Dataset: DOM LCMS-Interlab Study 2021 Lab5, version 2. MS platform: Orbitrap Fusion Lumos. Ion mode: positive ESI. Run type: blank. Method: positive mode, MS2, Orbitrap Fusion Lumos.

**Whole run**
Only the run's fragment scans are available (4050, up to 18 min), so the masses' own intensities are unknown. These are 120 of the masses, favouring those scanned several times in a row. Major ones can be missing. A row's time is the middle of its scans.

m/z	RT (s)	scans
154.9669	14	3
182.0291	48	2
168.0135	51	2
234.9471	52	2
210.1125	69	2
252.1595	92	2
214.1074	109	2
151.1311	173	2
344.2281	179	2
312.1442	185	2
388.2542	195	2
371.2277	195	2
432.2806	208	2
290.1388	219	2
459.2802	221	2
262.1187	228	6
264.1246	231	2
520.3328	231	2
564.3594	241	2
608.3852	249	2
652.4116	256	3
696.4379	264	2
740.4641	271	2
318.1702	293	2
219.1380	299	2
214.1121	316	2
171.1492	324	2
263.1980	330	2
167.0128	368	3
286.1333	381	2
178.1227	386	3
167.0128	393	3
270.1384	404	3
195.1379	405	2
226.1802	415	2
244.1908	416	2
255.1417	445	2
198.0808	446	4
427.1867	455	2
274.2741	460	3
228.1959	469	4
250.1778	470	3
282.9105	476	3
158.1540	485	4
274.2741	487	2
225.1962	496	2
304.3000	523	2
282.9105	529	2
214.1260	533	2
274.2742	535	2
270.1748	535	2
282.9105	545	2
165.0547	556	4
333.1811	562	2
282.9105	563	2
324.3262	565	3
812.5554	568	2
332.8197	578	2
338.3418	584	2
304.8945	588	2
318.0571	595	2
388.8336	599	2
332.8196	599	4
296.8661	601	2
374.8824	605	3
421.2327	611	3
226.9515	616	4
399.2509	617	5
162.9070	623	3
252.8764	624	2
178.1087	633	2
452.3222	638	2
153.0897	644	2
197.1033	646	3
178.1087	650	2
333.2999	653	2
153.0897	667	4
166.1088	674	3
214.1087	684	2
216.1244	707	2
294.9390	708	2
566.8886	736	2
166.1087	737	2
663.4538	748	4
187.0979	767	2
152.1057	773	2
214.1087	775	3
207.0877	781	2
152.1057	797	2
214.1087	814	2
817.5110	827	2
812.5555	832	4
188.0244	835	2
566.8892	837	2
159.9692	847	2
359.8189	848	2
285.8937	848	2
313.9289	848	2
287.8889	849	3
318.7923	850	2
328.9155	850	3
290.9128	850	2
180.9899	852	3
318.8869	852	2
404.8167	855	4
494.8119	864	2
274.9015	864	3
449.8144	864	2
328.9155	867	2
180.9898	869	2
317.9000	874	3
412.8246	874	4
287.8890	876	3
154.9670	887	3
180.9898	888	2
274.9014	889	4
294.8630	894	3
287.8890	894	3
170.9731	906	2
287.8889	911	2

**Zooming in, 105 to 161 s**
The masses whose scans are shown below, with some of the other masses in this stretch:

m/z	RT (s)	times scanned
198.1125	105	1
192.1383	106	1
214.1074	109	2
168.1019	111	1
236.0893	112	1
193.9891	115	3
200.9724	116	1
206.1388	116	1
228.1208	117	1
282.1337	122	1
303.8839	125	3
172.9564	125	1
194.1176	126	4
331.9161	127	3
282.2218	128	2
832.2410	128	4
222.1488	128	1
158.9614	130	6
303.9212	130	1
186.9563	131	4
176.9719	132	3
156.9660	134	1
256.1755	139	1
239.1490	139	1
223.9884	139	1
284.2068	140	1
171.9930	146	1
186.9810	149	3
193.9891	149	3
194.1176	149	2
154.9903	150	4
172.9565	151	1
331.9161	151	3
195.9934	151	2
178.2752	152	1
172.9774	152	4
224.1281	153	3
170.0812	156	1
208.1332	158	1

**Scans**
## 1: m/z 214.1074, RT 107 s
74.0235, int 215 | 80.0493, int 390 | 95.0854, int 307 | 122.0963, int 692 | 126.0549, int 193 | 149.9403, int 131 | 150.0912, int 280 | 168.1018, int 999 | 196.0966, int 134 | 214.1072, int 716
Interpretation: [M+H]+ of kainic acid (C10H15NO4); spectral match. C=C(C)C1CNC(C(=O)O)C1CC(=O)O Stereochemistry is not determined.
Peaks: 214.1072: precursor; 196.0966: C10H14NO3+ loss of H2O; 168.1018: C9H14NO2+ loss of CH2O2; 150.0912: C9H12NO+ loss of CH2O2 + H2O; 126.0549: C6H8NO2+ loss of C4H8O2; 122.0963: C8H12N+ loss of C2H4O4; 95.0854: C7H11+; 80.0493: C5H6N+; 74.0235: C2H4NO2+

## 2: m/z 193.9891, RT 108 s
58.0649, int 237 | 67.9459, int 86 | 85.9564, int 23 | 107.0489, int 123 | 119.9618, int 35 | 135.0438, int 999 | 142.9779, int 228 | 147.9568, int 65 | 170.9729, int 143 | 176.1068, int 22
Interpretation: Likely calcium adduct ion: CaC4H9NO3Cl+. Confidence 0.58.

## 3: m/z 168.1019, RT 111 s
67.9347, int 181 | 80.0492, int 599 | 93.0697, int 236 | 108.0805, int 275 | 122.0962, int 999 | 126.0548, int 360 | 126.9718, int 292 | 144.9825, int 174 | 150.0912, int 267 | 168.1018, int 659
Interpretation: Composition C9H14NO2+; not identified further. Possibly formed in the source. Confidence 1.00.
Peaks: 168.1018: precursor; 150.0912: C9H12NO+ loss of H2O; 126.0548: C6H8NO2+ loss of C3H6; 122.0962: C8H12N+ loss of CH2O2; 108.0805: C7H10N+ loss of C2H4O2; 93.0697: C7H9+ loss of C2H5NO2; 80.0492: C5H6N+ loss of C4H8O2

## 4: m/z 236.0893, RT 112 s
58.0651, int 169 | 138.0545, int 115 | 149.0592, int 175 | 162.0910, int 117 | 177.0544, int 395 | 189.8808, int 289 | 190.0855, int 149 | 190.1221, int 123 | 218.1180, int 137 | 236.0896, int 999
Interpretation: Appears at about the same time as scan 1, and the two masses fit one molecule, C10H15NO4, as [M+H]+ there and [M+Na]+ here. The ion is then C10H15NNaO4+.

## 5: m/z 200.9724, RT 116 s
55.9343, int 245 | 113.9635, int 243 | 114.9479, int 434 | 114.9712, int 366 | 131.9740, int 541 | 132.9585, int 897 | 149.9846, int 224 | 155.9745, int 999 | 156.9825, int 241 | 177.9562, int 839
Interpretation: Reads as inorganic or metal-containing ion. Confidence 0.80.

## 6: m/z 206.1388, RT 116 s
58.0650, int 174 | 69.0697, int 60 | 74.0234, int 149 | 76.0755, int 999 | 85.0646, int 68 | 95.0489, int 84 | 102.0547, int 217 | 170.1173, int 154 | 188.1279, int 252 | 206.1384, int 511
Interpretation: Neutral formula C9H19NO4 ([M+H]+); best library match Dexpanthenol, SMILES CC(C)(CO)C(O)C(=O)NCCCO. Stereochemistry is not determined.
Peaks: 206.1384: precursor; 188.1279: C9H18NO3+ loss of H2O; 170.1173: C9H16NO2+ loss of 2 H2O; 102.0547: C4H8NO2+ (piece *C(=O)NCCCO); 95.0489: C6H7O+; 85.0646: C5H9O+; 76.0755: C3H10NO+; 74.0234: C2H4NO2+; 69.0697: C5H9+; 58.0650: C3H8N+

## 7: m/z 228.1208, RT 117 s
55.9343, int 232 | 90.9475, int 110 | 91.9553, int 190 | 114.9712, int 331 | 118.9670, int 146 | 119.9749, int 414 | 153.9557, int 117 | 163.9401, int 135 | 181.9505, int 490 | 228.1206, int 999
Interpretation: Elutes with scan 6, and together they fit one molecule, C9H19NO4, as [M+H]+ there and [M+Na]+ here. That would make the ion C9H19NNaO4+.

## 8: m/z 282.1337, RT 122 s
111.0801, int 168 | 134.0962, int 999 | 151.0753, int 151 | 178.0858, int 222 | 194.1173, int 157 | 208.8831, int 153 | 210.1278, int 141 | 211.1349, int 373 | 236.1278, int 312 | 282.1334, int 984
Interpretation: Likely formula C14H19NO5 ([M+H]+, ion C14H20NO5+). Confidence 0.94. Likely class: Carboxylic acids and derivatives.
Peaks: 282.1334: precursor; 236.1278: C13H18NO3+ loss of CH2O2; 194.1173: C11H16NO2+ loss of C3H4O3; 178.0858: C10H12NO2+; 151.0753: C9H11O2+; 134.0962: C9H12N+; 111.0801: C7H11O+

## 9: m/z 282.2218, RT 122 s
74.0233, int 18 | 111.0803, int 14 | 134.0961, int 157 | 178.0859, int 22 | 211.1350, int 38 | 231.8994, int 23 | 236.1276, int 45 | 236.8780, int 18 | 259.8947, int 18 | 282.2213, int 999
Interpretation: Likely formula C20H27N ([M+H]+, ion C20H28N+). Confidence 0.75.
Peaks: 282.2213: precursor; 211.1350: C15H17N+•; 134.0961: C9H12N+

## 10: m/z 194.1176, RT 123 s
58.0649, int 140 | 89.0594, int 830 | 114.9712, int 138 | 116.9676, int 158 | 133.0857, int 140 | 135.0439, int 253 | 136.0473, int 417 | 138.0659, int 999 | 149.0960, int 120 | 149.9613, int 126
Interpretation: Composition C11H16NO2+; not identified further. Much of the strong signal is not assigned to this ion.

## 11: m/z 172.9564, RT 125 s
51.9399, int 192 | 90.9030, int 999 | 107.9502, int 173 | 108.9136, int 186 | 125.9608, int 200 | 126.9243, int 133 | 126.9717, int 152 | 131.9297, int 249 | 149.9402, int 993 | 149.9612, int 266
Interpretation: Reads as inorganic or metal-containing ion. Confidence 0.65.

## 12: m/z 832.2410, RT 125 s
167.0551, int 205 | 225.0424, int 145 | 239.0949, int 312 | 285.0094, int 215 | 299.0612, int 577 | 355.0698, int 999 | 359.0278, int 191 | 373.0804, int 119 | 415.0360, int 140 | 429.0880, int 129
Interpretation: Reads as siloxane background ion. Confidence 0.95.

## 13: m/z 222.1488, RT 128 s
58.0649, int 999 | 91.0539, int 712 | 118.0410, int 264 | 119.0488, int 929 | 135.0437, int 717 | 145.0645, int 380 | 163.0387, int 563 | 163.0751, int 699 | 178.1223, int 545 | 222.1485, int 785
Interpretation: Composition C13H20NO2+; not identified further. Confidence 1.00.
Peaks: 222.1485: precursor; 178.1223: C11H16NO+ loss of C2H4O; 163.0751: C10H11O2+ loss of C3H9N; 145.0645: C10H9O+; 135.0437: C8H7O2+ loss of C5H13N; 119.0488: C8H7O+; 118.0410: C8H6O+•; 91.0539: C7H7+; 58.0649: C3H8N+

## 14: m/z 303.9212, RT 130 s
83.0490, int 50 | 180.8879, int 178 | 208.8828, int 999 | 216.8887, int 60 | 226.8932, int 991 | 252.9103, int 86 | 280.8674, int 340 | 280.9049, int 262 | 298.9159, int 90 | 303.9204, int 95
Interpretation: Reads as inorganic or metal-containing ion. Confidence 0.80.

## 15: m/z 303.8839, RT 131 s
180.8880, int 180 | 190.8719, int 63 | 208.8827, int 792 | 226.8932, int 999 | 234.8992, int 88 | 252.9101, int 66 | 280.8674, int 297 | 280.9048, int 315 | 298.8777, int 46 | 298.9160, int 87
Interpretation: Reads as inorganic or metal-containing ion. Confidence 0.80.

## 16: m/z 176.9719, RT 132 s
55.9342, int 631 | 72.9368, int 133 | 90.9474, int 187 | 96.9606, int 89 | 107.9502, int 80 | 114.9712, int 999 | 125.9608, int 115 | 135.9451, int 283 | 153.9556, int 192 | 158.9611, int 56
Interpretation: Reads as inorganic or metal-containing ion. Confidence 0.80.

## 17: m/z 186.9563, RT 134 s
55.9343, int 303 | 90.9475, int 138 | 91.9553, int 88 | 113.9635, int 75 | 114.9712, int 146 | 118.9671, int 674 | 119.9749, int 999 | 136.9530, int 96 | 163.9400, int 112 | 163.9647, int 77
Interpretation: Reads as inorganic or metal-containing ion. Confidence 0.80.

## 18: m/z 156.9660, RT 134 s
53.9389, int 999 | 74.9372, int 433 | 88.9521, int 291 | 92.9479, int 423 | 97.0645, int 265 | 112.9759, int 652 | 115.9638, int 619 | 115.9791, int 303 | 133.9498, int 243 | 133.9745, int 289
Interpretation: Reads as inorganic or metal-containing ion. Confidence 0.80.

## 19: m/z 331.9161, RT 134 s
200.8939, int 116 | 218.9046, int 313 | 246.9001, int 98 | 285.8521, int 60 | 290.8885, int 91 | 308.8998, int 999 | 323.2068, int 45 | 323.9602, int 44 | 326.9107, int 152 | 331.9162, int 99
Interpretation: Reads as inorganic or metal-containing ion. Confidence 0.80.

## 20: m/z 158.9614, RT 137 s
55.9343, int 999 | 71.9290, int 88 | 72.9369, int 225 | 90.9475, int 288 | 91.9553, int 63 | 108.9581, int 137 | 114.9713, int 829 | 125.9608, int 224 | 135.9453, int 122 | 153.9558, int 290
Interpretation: Reads as salt cluster ion. Confidence 0.80.

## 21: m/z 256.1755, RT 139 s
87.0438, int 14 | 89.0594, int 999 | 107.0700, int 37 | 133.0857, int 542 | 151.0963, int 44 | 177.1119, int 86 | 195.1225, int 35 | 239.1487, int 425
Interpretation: C10H22O6, seen as [M+NH4]+; assigned to pentaethylene glycol, OCCOCCOCCOCCOCCO. Confidence 0.91.
Chance of each structure for C10H22O6 [M+NH4]+: 0.91 pentaethylene glycol, OCCOCCOCCOCCOCCO; 0.09 not listed
Peaks: 239.1487: C10H23O6+ loss of NH3; 177.1119: C8H17O4+ (piece *CCOCCOCCOCCO); 151.0963: C6H15O4+ (piece *OCCOCCOCCO); 133.0857: C6H13O3+ (piece *CCOCCOCCO); 89.0594: C4H9O2+ (piece *CCOCCO)

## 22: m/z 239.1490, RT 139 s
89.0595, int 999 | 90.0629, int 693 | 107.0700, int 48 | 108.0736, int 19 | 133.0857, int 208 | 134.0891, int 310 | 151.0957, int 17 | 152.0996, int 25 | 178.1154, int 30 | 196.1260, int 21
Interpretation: Comes out with scan 21, and together they fit one molecule, C10H22O6, as [M+NH4]+ there and [M+H]+ here. That would make the ion C10H23O6+.
Chance of each structure for C10H22O6 [M+H]+: 0.39 pentaethylene glycol, OCCOCCOCCOCCOCCO; 0.61 not listed
Peaks: 133.0857: C6H13O3+; 107.0700: C4H11O3+; 89.0595: C4H9O2+

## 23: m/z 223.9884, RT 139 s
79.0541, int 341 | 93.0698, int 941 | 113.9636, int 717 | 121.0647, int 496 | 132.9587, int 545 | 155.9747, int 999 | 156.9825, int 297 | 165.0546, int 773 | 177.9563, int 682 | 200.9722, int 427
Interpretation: Reads as inorganic or metal-containing ion. Confidence 0.80.

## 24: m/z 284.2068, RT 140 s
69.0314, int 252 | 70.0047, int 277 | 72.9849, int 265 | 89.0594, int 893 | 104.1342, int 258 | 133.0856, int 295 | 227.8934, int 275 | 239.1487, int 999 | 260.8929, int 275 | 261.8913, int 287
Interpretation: Tentative composition C12H30NO6+. This spectrum alone may not be enough to confirm it.

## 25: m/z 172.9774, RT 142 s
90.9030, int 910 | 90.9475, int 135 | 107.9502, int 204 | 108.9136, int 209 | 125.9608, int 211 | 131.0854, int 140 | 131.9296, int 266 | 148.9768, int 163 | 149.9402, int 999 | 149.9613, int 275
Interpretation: Reads as inorganic or metal-containing ion. Confidence 0.80.

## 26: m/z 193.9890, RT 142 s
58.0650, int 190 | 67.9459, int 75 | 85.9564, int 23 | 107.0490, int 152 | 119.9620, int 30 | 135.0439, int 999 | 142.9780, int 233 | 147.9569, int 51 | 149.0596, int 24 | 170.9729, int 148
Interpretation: Likely calcium adduct ion: CaC4H9NO3Cl+. Confidence 0.58.

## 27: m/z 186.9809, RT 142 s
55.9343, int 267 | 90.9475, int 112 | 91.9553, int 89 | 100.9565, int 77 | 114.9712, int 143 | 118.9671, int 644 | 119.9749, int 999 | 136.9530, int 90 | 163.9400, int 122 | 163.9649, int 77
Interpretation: Reads as inorganic or metal-containing ion. Confidence 0.80.

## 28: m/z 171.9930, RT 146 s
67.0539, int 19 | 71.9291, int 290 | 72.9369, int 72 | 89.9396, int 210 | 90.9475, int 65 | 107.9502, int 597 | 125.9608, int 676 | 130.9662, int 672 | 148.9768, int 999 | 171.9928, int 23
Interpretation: Reads as inorganic or metal-containing ion. Confidence 0.80.

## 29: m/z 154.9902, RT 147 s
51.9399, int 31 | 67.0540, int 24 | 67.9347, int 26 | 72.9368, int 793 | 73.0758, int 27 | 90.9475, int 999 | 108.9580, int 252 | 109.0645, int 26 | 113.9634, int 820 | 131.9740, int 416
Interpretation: Reads as inorganic or metal-containing ion. Confidence 0.80.

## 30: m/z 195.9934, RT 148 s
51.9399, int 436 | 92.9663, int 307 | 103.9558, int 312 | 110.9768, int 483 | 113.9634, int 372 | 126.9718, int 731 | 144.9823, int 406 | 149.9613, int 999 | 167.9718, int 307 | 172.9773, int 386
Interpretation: Reads as inorganic or metal-containing ion. Confidence 0.80.

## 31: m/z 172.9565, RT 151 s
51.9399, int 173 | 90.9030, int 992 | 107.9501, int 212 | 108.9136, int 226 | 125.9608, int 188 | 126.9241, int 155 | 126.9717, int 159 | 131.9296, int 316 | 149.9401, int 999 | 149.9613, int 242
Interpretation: Reads as inorganic or metal-containing ion. Confidence 0.65.

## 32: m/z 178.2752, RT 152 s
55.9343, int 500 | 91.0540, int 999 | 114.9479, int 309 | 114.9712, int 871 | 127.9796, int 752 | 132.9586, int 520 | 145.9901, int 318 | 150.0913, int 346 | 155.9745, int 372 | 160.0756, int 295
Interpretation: No annotation.

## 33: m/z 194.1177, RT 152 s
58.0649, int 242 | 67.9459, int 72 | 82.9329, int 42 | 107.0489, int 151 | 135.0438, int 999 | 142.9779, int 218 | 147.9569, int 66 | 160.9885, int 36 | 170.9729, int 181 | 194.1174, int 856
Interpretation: Likely formula C11H15NO2 ([M+H]+, ion C11H16NO2+). This scan alone may not settle the call. Confidence 0.72.
Peaks: 194.1174: precursor; 135.0438: C8H7O2+ loss of C3H9N; 107.0489: C7H7O+ loss of C4H9NO; 58.0649: C3H8N+

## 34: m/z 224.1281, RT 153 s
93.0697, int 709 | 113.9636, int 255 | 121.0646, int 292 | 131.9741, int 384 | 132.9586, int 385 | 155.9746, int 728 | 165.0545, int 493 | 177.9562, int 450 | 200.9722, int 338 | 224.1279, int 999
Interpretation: Tentative composition C12H18NO3+.

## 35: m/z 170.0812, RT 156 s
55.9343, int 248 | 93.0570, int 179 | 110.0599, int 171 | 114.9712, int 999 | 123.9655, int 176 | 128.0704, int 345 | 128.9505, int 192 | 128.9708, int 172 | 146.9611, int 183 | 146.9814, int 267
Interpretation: Tentative composition C8H12NO3+. Much of the strong signal is not assigned to this ion.

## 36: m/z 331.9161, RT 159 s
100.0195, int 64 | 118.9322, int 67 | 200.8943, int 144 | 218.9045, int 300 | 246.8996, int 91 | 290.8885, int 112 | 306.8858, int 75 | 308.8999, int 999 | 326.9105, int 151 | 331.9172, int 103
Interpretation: Reads as inorganic or metal-containing ion. Confidence 0.80.

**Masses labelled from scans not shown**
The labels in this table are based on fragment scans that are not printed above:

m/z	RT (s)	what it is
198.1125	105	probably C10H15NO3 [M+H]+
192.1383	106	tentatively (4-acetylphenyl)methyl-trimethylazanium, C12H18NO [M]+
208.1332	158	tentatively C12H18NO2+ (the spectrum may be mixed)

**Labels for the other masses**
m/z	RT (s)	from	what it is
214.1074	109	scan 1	putatively kainic acid, C10H15NO4 [M+H]+
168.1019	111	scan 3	C9H14NO2+
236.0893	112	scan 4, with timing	probably [M+Na]+ of the molecule that gives 214.1074 (putatively kainic acid)
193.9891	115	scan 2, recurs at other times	probably a calcium adduct ion (perhaps background, or a peak's tail)
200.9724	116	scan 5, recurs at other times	probably an inorganic or metal-containing ion (perhaps background, or a peak's tail)
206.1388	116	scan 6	putatively Dexpanthenol, C9H19NO4 [M+H]+
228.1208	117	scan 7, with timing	probably [M+Na]+ of the molecule that gives 206.1388 (putatively Dexpanthenol)
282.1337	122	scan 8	probably C14H19NO5 [M+H]+
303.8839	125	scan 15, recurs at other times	probably an inorganic or metal-containing ion (perhaps background, or a peak's tail)
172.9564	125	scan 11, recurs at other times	probably an inorganic or metal-containing ion (perhaps background, or a peak's tail)
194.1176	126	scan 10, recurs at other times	probably C11H16NO2+ (the spectrum may be mixed) (perhaps background, or a peak's tail)
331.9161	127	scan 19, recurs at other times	probably an inorganic or metal-containing ion (perhaps background, or a peak's tail)
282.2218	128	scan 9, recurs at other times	probably C20H27N [M+H]+ (perhaps background, or a peak's tail)
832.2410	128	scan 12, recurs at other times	probably a siloxane background ion (perhaps background, or a peak's tail)
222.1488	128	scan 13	C13H20NO2+
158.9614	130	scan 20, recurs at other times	probably a salt cluster ion (perhaps background, or a peak's tail)
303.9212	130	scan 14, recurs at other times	probably an inorganic or metal-containing ion (perhaps background, or a peak's tail)
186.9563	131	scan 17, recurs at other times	probably an inorganic or metal-containing ion (perhaps background, or a peak's tail)
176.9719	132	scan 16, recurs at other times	probably an inorganic or metal-containing ion (perhaps background, or a peak's tail)
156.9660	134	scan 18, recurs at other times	probably an inorganic or metal-containing ion (perhaps background, or a peak's tail)
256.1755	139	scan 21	pentaethylene glycol, C10H22O6 [M+NH4]+, usually a lab contaminant
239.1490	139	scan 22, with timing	probably [M+H]+ of the molecule that gives 256.1755 (pentaethylene glycol), usually a lab contaminant
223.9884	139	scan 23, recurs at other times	probably an inorganic or metal-containing ion (perhaps background, or a peak's tail)
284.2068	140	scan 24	tentatively C12H30NO6+
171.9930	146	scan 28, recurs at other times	probably an inorganic or metal-containing ion (perhaps background, or a peak's tail)
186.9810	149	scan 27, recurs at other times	probably an inorganic or metal-containing ion (perhaps background, or a peak's tail)
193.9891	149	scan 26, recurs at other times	probably a calcium adduct ion (perhaps background, or a peak's tail)
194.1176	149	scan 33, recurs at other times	probably C11H15NO2 [M+H]+ (perhaps background, or a peak's tail)
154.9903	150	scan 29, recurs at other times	probably an inorganic or metal-containing ion (perhaps background, or a peak's tail)
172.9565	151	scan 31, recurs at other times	probably an inorganic or metal-containing ion (perhaps background, or a peak's tail)
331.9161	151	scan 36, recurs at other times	probably an inorganic or metal-containing ion (perhaps background, or a peak's tail)
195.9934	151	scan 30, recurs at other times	probably an inorganic or metal-containing ion (perhaps background, or a peak's tail)
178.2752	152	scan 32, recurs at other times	unknown (perhaps background, or a peak's tail)
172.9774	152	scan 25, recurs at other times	probably an inorganic or metal-containing ion (perhaps background, or a peak's tail)
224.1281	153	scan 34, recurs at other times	tentatively C12H18NO3+ (perhaps background, or a peak's tail)
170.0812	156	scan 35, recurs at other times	tentatively C8H12NO3+ (the spectrum may be mixed) (perhaps background, or a peak's tail)

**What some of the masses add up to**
- At 109 s, 2 masses probably come from one molecule, putatively kainic acid (C10H15NO4): 214.1074 [M+H]+ and 236.0893 [M+Na]+.
- At 116 s, 2 masses probably come from one molecule, putatively Dexpanthenol (C9H19NO4): 206.1388 [M+H]+ and 228.1208 [M+Na]+.
- At 139 s, 2 masses probably come from one molecule, pentaethylene glycol (C10H22O6), usually a lab contaminant: 256.1755 [M+NH4]+ and 239.1490 [M+H]+.